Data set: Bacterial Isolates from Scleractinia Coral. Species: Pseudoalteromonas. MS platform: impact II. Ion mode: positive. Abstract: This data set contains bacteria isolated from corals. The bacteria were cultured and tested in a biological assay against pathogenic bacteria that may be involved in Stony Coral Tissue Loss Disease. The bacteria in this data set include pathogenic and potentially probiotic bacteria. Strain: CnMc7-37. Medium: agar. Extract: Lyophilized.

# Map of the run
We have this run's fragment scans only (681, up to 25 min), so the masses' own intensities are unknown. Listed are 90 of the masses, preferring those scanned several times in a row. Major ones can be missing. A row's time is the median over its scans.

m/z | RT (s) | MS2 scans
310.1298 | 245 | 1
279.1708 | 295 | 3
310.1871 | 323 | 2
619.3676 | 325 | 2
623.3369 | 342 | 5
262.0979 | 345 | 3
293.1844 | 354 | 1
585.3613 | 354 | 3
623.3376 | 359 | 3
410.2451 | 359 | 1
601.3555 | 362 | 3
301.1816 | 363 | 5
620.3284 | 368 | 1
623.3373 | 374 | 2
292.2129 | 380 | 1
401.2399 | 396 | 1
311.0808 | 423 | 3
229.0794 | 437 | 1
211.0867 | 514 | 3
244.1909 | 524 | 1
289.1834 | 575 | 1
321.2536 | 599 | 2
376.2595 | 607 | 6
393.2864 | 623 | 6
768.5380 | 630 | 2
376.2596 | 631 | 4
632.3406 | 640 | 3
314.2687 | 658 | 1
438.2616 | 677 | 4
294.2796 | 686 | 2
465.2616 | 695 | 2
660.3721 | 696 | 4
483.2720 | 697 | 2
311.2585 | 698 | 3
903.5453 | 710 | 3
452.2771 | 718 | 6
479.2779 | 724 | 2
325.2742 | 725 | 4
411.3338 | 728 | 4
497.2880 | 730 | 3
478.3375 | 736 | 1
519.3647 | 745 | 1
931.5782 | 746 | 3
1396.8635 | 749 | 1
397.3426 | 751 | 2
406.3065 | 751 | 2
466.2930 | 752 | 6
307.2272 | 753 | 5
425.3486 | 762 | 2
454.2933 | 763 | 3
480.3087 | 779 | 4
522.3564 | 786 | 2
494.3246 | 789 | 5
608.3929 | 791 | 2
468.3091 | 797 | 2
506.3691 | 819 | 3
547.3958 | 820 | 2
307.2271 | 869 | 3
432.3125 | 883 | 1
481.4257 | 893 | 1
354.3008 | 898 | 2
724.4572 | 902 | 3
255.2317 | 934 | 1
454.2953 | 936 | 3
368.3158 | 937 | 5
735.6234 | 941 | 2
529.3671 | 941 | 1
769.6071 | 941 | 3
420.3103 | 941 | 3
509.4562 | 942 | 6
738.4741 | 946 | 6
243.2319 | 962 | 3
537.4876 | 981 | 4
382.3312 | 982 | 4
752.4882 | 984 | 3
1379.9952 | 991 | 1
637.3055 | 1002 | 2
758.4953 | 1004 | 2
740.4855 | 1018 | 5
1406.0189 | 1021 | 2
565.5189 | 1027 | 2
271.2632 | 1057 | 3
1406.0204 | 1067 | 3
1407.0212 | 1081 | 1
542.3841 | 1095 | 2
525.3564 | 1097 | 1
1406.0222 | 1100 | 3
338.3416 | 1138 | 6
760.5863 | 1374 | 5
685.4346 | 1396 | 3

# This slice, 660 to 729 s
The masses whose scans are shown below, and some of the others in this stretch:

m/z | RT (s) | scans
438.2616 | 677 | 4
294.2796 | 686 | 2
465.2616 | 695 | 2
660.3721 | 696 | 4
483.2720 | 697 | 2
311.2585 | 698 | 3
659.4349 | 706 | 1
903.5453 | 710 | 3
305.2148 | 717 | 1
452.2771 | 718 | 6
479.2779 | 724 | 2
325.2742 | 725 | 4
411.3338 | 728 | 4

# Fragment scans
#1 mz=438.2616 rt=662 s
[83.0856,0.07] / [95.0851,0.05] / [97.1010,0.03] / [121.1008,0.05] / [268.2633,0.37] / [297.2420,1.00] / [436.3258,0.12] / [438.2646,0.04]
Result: Level 3: LPE 15:1 | C20H40NO7P | [M+H]+.

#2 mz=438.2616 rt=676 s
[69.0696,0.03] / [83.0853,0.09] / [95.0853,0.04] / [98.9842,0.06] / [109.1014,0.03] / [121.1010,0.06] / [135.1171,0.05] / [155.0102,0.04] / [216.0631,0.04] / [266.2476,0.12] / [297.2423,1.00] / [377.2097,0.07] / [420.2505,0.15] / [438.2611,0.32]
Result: LPE 15:1, C20H40NO7P, [M+H]+; lysophosphatidylethanolamine by its class-specific fragments.

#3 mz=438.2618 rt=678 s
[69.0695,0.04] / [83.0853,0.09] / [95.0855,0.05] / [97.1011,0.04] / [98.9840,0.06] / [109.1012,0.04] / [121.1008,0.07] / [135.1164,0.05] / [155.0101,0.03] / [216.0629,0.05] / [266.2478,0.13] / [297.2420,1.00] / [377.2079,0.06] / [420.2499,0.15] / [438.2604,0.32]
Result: LPE 15:1, C20H40NO7P, [M+H]+; lysophosphatidylethanolamine by its class-specific fragments.

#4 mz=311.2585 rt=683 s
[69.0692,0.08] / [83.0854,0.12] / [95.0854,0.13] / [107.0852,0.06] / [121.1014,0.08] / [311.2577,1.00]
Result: C19H35O3+; most likely C19H34O3 as [M+H]+. No structure assigned.

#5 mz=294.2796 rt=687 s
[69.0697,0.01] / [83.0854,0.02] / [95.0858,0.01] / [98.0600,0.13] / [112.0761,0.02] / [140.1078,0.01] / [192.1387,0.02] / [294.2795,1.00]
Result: Composition C19H36NO+; not identified further.

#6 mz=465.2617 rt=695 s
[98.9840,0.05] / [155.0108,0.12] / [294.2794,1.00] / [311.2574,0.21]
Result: Best ion formula, uncertain: C22H42O8P+. This ion alone may not settle the call. Some main peaks are unassigned, so the spectrum may be mixed.

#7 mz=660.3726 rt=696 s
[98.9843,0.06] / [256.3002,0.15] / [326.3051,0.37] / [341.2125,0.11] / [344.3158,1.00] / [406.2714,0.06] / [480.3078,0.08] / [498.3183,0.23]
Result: Formula candidates: C34H55NNaO10+, score 0.19. Precursor loses C6H10O5 to 498.3183.

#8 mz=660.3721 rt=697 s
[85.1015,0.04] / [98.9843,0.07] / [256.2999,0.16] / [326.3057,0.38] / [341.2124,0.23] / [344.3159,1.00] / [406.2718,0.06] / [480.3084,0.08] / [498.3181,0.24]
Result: Formula candidates: C34H55NNaO10+, score 0.42. Precursor loses C6H10O5 to 498.3181.

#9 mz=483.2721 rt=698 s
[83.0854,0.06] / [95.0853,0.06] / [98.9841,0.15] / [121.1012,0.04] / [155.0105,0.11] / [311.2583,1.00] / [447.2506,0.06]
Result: C22H44O9P+; most likely C22H43O9P as [M+H]+. No structure assigned. Class: Glycerophospholipids.

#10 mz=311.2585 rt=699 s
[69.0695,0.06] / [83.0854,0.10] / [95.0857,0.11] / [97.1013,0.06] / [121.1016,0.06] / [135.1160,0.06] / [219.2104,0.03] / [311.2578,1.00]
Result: Composition C19H35O3+; not identified further.

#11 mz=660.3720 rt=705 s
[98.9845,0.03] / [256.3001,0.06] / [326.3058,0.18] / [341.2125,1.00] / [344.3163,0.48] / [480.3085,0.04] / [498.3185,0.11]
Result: Formula candidates: C34H55NNaO10+, score 0.41. Precursor loses C6H10O5 to 498.3185.

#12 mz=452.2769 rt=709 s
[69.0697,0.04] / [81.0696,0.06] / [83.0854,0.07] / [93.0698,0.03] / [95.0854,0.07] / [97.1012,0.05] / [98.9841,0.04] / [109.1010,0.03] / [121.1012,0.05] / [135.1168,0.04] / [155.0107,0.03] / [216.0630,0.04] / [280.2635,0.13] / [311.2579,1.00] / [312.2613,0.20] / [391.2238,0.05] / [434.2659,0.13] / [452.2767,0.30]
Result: Lipid: LPE 16:1 (C21H42NO7P, [M+H]+).

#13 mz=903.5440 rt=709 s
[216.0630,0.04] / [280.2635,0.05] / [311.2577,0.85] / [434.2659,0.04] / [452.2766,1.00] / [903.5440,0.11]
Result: Best ion formula, uncertain: C42H85N2O14P2+.

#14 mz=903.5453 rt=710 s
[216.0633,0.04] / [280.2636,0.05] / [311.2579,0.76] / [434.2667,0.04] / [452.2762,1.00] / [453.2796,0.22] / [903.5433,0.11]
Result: Best ion formula, uncertain: C42H85N2O14P2+. Class: Glycerophospholipids.

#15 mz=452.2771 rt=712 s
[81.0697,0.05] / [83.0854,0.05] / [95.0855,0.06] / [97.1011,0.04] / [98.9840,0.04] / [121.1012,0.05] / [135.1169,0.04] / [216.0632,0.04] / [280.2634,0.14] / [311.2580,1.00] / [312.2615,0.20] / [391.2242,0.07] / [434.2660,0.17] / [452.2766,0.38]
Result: LPE 16:1, C21H42NO7P, [M+H]+; lysophosphatidylethanolamine by its class-specific fragments.

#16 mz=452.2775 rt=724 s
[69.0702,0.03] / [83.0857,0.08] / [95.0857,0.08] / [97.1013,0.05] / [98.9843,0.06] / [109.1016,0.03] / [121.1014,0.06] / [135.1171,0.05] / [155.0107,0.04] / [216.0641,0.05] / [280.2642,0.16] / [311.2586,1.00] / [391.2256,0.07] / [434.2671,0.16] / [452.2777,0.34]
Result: Fragments are those of a lysophosphatidylethanolamine. Mass fits LPE 16:1, C21H42NO7P, as [M+H]+. Double-bond position and branching are not determined.

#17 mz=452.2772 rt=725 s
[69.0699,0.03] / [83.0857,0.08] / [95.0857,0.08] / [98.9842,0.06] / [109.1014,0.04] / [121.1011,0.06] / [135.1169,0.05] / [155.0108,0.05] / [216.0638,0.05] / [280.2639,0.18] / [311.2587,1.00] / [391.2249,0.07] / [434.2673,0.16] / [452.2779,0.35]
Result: [M+H]+ of LPE 16:1, C21H42NO7P (rule-based lipid annotation).

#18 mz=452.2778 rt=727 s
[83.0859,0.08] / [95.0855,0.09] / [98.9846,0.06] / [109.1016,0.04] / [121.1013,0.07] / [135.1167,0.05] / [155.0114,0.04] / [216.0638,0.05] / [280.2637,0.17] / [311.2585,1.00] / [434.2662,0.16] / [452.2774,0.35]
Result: Fragments are those of a lysophosphatidylethanolamine. Mass fits LPE 16:1, C21H42NO7P, as [M+H]+.

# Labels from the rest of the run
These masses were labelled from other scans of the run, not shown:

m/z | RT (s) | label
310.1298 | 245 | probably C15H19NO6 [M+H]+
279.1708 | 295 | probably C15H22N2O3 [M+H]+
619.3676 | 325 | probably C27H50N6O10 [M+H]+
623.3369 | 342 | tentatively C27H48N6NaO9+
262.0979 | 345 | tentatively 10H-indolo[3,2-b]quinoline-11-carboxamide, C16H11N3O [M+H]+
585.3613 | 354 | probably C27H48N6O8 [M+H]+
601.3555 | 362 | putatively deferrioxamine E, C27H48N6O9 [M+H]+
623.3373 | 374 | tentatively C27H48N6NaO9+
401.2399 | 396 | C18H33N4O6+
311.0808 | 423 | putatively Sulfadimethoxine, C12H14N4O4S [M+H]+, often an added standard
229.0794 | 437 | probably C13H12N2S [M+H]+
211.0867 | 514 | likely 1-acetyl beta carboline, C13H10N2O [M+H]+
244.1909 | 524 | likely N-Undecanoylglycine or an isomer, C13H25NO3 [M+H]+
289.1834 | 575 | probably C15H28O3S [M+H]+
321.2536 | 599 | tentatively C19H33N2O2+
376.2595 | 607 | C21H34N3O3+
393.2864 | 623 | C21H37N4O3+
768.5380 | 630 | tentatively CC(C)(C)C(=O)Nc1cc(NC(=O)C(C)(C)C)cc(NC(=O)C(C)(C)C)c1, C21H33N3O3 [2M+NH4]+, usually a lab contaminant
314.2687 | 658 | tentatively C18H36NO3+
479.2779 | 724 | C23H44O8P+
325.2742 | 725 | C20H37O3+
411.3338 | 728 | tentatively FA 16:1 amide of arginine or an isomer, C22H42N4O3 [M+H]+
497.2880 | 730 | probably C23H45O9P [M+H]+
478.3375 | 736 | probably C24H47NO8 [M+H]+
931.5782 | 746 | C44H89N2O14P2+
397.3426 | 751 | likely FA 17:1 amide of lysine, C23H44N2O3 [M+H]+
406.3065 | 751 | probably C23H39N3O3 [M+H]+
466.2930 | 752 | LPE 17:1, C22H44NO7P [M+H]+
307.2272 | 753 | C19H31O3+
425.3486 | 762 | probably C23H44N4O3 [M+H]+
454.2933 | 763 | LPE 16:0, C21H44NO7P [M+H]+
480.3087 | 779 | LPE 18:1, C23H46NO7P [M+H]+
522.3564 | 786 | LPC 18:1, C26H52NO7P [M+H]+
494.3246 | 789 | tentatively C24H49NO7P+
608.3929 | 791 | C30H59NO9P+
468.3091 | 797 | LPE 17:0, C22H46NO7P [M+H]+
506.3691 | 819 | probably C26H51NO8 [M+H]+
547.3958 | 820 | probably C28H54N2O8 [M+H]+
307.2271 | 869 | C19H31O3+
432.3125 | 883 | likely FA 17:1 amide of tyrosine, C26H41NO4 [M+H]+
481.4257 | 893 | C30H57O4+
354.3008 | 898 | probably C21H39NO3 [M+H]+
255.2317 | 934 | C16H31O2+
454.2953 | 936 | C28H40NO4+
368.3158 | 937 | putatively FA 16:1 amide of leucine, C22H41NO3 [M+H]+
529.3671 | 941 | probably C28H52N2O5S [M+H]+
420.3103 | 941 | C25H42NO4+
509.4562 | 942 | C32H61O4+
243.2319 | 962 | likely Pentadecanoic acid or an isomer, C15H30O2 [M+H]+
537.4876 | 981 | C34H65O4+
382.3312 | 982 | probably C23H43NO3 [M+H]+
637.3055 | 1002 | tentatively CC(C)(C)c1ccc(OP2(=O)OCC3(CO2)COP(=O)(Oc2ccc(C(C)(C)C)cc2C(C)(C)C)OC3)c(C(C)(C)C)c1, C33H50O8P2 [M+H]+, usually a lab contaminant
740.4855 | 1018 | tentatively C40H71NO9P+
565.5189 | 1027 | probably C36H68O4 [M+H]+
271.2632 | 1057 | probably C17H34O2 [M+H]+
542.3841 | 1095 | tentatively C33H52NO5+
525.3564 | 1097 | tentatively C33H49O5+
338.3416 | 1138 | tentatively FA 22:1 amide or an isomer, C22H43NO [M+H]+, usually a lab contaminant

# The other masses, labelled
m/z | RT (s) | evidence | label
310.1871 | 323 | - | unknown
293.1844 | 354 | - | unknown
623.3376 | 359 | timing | probably [M+Na]+ of the molecule that gives 601.3555 (putatively deferrioxamine E)
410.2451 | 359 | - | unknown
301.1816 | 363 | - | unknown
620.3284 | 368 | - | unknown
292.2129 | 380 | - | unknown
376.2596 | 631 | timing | probably [M+H]+ of the molecule that gives 768.5380 (C21H33N3O3), usually a lab contaminant
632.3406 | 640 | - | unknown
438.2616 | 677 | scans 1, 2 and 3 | LPE 15:1, C20H40NO7P [M+H]+
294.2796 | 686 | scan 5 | C19H36NO+
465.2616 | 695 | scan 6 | tentatively C22H42O8P+ (the spectrum may be mixed)
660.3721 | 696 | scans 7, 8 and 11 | unknown
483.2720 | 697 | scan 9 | probably C22H43O9P [M+H]+
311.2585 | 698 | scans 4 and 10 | probably C19H34O3 [M+H]+
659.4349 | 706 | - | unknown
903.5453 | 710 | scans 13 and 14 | tentatively C42H85N2O14P2+
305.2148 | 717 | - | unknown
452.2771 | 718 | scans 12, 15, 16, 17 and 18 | LPE 16:1, C21H42NO7P [M+H]+
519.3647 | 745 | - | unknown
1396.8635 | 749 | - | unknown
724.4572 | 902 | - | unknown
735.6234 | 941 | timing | probably [2M+H]+ of the molecule that gives 368.3158 (putatively FA 16:1 amide of leucine)
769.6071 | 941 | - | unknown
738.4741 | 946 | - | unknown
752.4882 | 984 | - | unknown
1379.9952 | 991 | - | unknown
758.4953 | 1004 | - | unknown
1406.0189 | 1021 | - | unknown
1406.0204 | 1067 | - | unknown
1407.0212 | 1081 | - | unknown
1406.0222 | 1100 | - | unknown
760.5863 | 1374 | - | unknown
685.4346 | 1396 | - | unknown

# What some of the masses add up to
- At 362 s, 2 masses probably come from one molecule, putatively deferrioxamine E (C27H48N6O9): 601.3555 [M+H]+ and 623.3376 [M+Na]+.
- At 630 s, 2 masses probably come from one molecule, tentatively CC(C)(C)C(=O)Nc1cc(NC(=O)C(C)(C)C)cc(NC(=O)C(C)(C)C)c1 (C21H33N3O3), usually a lab contaminant: 768.5380 [2M+NH4]+ and 376.2596 [M+H]+.
- At 937 s, 2 masses probably come from one molecule, putatively FA 16:1 amide of leucine (C22H41NO3): 368.3158 [M+H]+ and 735.6234 [2M+H]+.